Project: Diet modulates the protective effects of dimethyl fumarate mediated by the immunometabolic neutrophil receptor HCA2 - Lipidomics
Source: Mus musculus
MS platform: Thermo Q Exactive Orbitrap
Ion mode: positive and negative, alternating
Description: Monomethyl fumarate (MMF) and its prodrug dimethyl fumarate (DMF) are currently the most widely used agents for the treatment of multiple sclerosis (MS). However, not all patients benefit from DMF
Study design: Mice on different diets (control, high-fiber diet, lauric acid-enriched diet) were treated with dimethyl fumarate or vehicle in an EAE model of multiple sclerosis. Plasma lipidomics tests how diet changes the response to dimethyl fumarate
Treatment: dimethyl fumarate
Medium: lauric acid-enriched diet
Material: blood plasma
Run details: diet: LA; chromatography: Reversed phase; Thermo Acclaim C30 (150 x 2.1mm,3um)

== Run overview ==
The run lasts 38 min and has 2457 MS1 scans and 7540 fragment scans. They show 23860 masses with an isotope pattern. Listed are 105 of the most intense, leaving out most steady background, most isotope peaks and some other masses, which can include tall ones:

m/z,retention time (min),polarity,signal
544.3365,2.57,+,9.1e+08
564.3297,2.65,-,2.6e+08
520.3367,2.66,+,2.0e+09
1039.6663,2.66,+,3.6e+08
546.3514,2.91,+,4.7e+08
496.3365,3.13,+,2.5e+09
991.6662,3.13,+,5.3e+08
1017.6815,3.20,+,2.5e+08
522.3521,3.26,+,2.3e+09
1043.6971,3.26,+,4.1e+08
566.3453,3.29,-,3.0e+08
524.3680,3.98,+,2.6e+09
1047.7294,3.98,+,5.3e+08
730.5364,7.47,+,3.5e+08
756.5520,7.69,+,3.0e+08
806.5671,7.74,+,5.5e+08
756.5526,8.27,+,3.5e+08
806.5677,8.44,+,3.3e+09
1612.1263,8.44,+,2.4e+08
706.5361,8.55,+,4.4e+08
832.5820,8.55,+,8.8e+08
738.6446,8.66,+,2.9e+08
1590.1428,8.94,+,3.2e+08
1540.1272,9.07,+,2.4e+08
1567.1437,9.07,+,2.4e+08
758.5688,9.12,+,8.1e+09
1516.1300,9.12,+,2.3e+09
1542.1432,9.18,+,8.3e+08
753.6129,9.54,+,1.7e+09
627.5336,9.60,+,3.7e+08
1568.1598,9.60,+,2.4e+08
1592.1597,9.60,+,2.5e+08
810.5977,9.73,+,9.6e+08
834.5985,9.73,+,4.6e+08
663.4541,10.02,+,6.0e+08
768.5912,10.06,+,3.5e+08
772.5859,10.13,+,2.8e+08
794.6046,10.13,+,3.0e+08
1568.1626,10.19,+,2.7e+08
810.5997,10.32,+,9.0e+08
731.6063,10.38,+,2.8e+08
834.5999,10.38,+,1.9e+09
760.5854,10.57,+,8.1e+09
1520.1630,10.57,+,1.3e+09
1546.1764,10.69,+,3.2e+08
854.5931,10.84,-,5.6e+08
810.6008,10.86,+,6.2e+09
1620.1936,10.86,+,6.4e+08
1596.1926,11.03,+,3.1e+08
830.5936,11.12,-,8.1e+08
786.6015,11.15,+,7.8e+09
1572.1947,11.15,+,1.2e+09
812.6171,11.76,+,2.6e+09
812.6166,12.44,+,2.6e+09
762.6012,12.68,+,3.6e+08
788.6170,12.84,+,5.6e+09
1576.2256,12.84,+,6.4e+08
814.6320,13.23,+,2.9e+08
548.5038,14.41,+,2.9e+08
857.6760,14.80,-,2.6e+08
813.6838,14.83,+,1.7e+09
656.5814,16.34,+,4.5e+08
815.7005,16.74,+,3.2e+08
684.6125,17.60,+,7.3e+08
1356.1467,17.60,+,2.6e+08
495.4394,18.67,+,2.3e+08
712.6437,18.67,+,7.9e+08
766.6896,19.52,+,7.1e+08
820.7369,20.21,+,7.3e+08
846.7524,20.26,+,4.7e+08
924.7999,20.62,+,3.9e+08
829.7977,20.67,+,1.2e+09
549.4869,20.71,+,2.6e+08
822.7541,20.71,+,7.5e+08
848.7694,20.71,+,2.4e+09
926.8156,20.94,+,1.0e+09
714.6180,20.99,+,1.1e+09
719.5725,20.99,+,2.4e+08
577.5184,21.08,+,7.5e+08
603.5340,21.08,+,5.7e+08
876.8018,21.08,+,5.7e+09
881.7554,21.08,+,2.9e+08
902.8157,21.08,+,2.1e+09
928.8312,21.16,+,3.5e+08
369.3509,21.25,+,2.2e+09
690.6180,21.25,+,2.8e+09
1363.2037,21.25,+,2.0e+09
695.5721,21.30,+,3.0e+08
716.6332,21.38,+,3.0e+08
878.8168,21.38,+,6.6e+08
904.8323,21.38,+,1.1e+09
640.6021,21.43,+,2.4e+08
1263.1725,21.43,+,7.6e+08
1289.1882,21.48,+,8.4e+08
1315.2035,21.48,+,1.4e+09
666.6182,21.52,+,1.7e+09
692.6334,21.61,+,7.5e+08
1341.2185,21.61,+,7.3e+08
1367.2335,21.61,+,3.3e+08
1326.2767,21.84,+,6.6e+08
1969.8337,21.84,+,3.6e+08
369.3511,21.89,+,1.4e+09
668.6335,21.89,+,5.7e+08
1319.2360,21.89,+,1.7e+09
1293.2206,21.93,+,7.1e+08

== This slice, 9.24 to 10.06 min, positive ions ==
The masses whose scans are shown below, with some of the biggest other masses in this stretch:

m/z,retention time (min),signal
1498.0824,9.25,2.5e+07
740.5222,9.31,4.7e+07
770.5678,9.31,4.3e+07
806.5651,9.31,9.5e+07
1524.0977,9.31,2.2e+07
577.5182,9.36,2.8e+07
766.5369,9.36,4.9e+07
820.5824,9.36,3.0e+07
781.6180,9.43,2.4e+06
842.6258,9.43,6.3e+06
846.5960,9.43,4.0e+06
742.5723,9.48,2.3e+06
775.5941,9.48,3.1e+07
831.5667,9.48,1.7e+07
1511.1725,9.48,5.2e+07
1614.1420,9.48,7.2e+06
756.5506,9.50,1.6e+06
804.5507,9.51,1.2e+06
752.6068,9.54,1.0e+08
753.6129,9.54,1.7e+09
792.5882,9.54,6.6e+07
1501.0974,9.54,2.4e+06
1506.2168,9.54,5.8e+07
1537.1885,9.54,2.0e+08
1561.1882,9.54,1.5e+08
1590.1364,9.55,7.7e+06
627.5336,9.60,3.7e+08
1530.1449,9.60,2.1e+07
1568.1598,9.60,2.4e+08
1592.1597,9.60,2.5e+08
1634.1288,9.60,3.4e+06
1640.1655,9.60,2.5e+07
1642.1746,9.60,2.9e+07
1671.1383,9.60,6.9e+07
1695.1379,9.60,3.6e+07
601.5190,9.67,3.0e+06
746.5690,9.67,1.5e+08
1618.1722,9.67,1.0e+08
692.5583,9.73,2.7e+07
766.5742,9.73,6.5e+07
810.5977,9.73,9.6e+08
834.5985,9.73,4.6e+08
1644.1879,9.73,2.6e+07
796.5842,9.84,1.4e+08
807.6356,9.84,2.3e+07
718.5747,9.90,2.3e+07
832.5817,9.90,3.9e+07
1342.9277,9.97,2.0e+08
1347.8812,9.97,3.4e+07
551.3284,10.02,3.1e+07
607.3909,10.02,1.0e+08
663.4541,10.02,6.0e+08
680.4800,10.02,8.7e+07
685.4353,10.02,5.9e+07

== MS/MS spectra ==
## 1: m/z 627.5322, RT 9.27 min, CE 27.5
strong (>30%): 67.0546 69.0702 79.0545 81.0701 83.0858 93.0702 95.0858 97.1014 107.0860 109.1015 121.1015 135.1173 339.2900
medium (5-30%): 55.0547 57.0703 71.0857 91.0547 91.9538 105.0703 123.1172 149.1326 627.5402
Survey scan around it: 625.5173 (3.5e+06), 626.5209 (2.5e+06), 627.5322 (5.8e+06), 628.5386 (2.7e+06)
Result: Likely formula C41H72O5 ([M+H-H2O]+, ion C41H71O4+). Class: Glycerolipids.
Peak formulas, by exact mass:
  627.5402 C41H71O4+ precursor
  339.2900 C21H39O3+
  149.1326 C11H17+
  135.1173 C10H15+
  123.1172 C9H15+
  121.1015 C9H13+
  109.1015 C8H13+
  107.0860 C8H11+
  105.0703 C8H9+
  97.1014 C7H13+
  95.0858 C7H11+
  93.0702 C7H9+
  91.0547 C7H7+
  83.0858 C6H11+
  81.0701 C6H9+
  79.0545 C6H7+
  71.0857 C5H11+
  69.0702 C5H9+
  67.0546 C5H7+
  57.0703 C4H9+
  55.0547 C4H7+

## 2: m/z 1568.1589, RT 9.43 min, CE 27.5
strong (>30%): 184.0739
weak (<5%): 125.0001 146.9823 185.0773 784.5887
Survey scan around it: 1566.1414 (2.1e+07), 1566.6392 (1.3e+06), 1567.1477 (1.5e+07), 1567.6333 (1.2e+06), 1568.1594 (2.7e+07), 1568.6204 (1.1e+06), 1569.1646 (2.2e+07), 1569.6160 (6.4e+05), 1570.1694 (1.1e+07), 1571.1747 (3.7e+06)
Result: [2M+H]+ of PC 36:3, C44H82NO8P. This ion alone may not settle the call.
Peak formulas, by exact mass:
  184.0739 C5H15NO4P+

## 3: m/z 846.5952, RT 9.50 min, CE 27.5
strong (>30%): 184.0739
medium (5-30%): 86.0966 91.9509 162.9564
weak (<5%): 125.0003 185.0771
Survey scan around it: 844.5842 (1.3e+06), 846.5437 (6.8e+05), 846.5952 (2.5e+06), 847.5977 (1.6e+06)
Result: Formula only (level 4): ion C49H85NO8P+; adduct uncertain.
Peak formulas, by exact mass:
  184.0739 C5H15NO4P+
  86.0966 C5H12N+

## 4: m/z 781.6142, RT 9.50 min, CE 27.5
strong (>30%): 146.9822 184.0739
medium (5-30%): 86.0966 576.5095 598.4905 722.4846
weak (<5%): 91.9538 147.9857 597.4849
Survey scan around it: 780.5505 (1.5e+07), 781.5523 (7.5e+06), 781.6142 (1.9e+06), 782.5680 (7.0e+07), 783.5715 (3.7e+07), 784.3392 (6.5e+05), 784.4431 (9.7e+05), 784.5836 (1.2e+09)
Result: [M+H]+ of SM 40:4;O2, C45H85N2O6P.
Peak formulas, by exact mass:
  184.0739 C5H15NO4P+
  86.0966 C5H12N+

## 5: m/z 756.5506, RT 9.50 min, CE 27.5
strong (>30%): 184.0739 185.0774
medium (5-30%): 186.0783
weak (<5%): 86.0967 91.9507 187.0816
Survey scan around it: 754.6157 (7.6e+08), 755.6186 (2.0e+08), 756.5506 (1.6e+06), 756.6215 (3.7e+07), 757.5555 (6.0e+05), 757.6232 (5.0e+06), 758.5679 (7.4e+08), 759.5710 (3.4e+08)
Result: Likely formula C42H78NO8P ([M+H]+, ion C42H79NO8P+). Class: Glycerophospholipids. This scan alone may not settle the call. The spectrum may be mixed.
Peak formulas, by exact mass:
  184.0739 C5H15NO4P+
  86.0967 C5H12N+

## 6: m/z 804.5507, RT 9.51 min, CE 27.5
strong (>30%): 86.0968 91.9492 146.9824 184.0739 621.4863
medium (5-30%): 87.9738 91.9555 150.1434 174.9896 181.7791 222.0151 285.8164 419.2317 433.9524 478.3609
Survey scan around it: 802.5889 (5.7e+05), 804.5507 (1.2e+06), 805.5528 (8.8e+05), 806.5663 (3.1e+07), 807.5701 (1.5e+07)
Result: Ion formula probably C44H80NNaO8P+. Class: Glycerophospholipids.
Peak formulas, by exact mass:
  419.2317 C22H37NaO4P+
  146.9824 C2H5NaO4P+
  86.0968 C5H12N+

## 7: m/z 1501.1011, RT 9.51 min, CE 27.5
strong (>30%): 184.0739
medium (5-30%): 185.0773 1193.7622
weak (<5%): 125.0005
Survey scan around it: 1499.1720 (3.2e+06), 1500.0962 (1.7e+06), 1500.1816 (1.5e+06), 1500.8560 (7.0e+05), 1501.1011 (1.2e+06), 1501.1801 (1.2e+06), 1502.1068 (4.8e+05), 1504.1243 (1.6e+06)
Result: [2M+NH4]+ of PE 36:3, C41H76NO8P. This ion alone may not settle the call. The spectrum may be mixed.

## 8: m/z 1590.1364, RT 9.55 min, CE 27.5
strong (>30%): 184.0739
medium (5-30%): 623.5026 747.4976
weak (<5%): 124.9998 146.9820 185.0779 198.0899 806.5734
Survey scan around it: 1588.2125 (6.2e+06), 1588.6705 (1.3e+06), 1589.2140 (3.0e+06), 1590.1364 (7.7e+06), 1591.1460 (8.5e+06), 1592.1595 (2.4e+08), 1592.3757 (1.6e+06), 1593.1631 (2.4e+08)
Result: Tentatively the lipid PC O-36:4;O (C44H82NO8P, [2M+Na]+). This ion alone may not settle the call.

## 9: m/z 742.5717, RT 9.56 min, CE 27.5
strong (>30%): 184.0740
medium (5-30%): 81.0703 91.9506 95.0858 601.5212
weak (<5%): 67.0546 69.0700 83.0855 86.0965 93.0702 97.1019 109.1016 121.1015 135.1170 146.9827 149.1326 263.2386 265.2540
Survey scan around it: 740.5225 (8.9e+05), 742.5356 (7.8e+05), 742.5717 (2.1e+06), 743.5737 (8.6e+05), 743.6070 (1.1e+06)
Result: Likely formula C42H80NO7P ([M+H]+, ion C42H81NO7P+). Class: Glycerophospholipids.
Peak formulas, by exact mass:
  601.5212 C39H69O4+
  265.2540 C18H33O+
  184.0740 C5H15NO4P+
  95.0858 C7H11+
  86.0965 C5H12N+
  81.0703 C6H9+

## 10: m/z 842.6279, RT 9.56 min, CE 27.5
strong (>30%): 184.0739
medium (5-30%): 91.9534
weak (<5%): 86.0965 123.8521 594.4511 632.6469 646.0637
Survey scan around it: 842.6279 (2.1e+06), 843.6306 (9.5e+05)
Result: Ion formula probably C47H89NO9P+.
Peak formulas, by exact mass:
  184.0739 C5H15NO4P+

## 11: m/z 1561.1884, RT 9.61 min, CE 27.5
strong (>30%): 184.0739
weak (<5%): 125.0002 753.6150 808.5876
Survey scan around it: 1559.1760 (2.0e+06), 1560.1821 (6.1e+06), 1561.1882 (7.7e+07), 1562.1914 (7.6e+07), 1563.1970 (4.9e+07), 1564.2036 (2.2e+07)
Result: Ion formula probably C86H168N3O16P2+.

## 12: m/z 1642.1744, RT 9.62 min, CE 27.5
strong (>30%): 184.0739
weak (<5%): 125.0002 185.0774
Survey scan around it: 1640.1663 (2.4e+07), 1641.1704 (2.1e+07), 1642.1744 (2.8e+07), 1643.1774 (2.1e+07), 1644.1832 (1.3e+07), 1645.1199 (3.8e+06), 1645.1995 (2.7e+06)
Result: Probably PC 38:4, C46H84NO8P, as [2M+Na]+. This ion alone may not settle the call.

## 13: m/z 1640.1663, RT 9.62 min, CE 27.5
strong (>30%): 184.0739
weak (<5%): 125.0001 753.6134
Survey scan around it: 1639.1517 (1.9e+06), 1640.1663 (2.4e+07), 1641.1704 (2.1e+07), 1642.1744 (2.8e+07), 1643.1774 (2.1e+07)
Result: Ion formula probably C94H165N2O16P2+.
Peak formulas, by exact mass:
  184.0739 C5H15NO4P+

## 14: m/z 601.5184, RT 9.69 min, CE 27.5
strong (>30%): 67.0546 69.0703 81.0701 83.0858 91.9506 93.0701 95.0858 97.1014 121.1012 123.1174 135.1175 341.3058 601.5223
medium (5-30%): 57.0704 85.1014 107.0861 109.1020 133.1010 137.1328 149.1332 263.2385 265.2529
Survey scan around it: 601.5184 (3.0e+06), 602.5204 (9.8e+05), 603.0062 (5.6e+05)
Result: The ion is C39H69O4+. Class: Glycerolipids.
Peak formulas, by exact mass:
  601.5223 C39H69O4+ precursor
  341.3058 C21H41O3+
  265.2529 C18H33O+
  263.2385 C18H31O+
  149.1332 C11H17+
  137.1328 C10H17+
  135.1175 C10H15+
  133.1010 C10H13+
  123.1174 C9H15+
  121.1012 C9H13+
  109.1020 C8H13+
  107.0861 C8H11+
  97.1014 C7H13+
  95.0858 C7H11+
  93.0701 C7H9+
  85.1014 C6H13+
  83.0858 C6H11+
  81.0701 C6H9+
  69.0703 C5H9+
  67.0546 C5H7+
  57.0704 C4H9+

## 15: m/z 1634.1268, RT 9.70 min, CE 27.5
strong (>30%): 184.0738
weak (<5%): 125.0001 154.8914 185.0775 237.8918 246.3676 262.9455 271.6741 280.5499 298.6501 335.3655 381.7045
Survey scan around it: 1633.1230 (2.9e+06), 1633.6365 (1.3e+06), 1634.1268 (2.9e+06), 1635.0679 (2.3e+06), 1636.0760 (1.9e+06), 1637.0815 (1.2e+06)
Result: Probably PC 38:6, C46H80NO8P, as [2M+Na]+. This ion alone may not settle the call.

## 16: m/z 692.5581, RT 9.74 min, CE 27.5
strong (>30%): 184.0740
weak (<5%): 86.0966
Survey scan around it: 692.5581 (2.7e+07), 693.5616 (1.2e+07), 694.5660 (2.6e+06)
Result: [M+H]+ of PC O-30:0, C38H78NO7P.
Peak formulas, by exact mass:
  184.0740 C5H15NO4P+

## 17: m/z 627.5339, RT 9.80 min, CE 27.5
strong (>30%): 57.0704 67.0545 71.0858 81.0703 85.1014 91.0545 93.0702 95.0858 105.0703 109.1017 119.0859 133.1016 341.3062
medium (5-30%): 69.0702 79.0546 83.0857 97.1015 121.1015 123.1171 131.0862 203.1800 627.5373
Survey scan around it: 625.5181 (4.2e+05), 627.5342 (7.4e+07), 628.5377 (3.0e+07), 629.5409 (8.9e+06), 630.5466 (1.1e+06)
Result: Ion formula probably C41H71O4+.
Peak formulas, by exact mass:
  627.5373 C41H71O4+ precursor
  341.3062 C21H41O3+
  203.1800 C15H23+
  133.1016 C10H13+
  131.0862 C10H11+
  123.1171 C9H15+
  121.1015 C9H13+
  119.0859 C9H11+
  109.1017 C8H13+
  105.0703 C8H9+
  97.1015 C7H13+
  95.0858 C7H11+
  93.0702 C7H9+
  91.0545 C7H7+
  85.1014 C6H13+
  83.0857 C6H11+
  81.0703 C6H9+
  79.0546 C6H7+
  71.0858 C5H11+
  69.0702 C5H9+
  67.0545 C5H7+
  57.0704 C4H9+

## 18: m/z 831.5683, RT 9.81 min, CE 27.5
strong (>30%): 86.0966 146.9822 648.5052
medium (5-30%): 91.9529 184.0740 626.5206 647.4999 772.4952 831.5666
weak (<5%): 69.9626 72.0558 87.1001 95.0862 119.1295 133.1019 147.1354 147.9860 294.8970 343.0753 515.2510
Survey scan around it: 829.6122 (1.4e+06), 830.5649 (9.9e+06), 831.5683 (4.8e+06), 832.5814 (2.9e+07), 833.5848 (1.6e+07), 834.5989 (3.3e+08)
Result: Mass differences fit C3H9N to 772.4952. By mass alone: 86.0966 C5H12N+. Formula: undetermined. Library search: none.

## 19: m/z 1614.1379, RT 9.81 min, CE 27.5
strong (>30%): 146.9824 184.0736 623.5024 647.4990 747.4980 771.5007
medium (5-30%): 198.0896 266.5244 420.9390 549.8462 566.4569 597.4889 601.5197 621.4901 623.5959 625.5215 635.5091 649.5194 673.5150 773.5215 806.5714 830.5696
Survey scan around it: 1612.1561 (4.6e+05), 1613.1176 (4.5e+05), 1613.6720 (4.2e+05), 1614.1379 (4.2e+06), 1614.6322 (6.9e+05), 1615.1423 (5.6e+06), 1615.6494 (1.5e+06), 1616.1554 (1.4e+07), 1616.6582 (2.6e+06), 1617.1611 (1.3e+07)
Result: The ion is C90H164N2NaO16P2+. This ion alone may not settle the call. Much of the strong signal is not assigned to this ion.

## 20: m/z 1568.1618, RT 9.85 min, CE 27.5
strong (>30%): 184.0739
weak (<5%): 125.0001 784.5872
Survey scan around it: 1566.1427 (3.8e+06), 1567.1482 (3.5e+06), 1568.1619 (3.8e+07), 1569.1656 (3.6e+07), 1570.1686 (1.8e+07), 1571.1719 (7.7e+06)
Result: Probably PC 36:3, C44H82NO8P, as [2M+H]+. This ion alone may not settle the call.
Peak formulas, by exact mass:
  184.0739 C5H15NO4P+

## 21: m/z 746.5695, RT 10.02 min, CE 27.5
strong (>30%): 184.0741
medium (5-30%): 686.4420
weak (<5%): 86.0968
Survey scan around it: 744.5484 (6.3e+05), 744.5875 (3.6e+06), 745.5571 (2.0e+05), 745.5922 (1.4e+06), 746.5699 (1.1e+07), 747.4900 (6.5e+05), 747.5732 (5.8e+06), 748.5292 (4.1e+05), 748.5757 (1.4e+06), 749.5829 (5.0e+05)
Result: Likely formula C41H80NO8P ([M+H]+, ion C41H81NO8P+). Class: Glycerophospholipids.
Peak formulas, by exact mass:
  184.0741 C5H15NO4P+

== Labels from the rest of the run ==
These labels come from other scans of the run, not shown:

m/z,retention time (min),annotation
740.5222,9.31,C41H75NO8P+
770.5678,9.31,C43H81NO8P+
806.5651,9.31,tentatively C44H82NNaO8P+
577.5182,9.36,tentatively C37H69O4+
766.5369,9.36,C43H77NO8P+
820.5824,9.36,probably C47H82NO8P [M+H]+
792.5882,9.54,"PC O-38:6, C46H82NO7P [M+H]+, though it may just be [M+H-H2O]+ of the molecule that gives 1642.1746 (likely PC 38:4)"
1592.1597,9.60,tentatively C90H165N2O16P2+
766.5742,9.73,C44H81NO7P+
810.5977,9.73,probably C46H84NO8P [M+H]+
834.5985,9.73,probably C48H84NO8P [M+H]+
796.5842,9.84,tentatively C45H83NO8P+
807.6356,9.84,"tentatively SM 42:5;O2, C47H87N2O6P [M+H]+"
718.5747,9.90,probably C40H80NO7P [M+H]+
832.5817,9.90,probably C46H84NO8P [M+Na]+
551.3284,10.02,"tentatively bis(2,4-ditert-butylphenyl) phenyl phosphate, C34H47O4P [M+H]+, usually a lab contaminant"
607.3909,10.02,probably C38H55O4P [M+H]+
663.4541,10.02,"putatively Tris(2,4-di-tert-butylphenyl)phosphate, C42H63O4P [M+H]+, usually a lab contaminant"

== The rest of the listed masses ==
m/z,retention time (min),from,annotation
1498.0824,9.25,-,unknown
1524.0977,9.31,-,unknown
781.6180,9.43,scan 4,"SM 40:4;O2, C45H85N2O6P [M+H]+"
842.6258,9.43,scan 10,tentatively C47H89NO9P+
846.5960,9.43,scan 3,C49H85NO8P+
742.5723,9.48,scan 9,probably C42H80NO7P [M+H]+
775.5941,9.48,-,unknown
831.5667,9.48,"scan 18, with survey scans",probably an isotope peak of 830.5641
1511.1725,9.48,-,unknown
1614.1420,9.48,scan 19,probably C90H164N2NaO16P2+ (the spectrum may be mixed)
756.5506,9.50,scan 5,probably C42H78NO8P [M+H]+ (the spectrum may be mixed)
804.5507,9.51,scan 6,tentatively C44H80NNaO8P+
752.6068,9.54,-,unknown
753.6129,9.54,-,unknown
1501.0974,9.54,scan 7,"likely PE 36:3, C41H76NO8P [2M+NH4]+ (the spectrum may be mixed)"
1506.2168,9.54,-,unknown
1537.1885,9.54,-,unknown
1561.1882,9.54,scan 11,tentatively C86H168N3O16P2+
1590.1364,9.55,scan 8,"tentatively PC O-36:4;O, C44H82NO8P [2M+Na]+"
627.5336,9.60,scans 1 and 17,probably C41H72O5 [M+H-H2O]+
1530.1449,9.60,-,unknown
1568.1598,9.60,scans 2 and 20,"likely PC 36:3, C44H82NO8P [2M+H]+"
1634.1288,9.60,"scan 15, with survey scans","probably an isotope peak of 1633.1215, and not the ion that its scan alone suggests"
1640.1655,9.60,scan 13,tentatively C94H165N2O16P2+
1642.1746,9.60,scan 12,"likely PC 38:4, C46H84NO8P [2M+Na]+"
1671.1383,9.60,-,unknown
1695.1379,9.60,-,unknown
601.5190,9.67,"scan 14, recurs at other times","C39H69O4+ (perhaps background, or a peak's tail)"
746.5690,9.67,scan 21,probably C41H80NO8P [M+H]+
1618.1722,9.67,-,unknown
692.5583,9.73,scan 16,"PC O-30:0, C38H78NO7P [M+H]+"
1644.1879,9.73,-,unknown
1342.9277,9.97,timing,"probably [2M+NH4]+ of the molecule that gives 663.4541 (putatively Tris(2,4-di-tert-butylphenyl)phosphate), usually a lab contaminant"
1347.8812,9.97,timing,"probably [2M+Na]+ of the molecule that gives 663.4541 (putatively Tris(2,4-di-tert-butylphenyl)phosphate), usually a lab contaminant"
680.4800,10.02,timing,"probably [M+NH4]+ of the molecule that gives 663.4541 (putatively Tris(2,4-di-tert-butylphenyl)phosphate), usually a lab contaminant"
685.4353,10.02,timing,"probably [M+Na]+ of the molecule that gives 663.4541 (putatively Tris(2,4-di-tert-butylphenyl)phosphate), usually a lab contaminant"

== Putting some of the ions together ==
- At 10.02 min, 5 masses probably come from one molecule, putatively Tris(2,4-di-tert-butylphenyl)phosphate (C42H63O4P), usually a lab contaminant: 663.4541 [M+H]+, 685.4353 [M+Na]+, 680.4800 [M+NH4]+, 1347.8812 [2M+Na]+ and 1342.9277 [2M+NH4]+.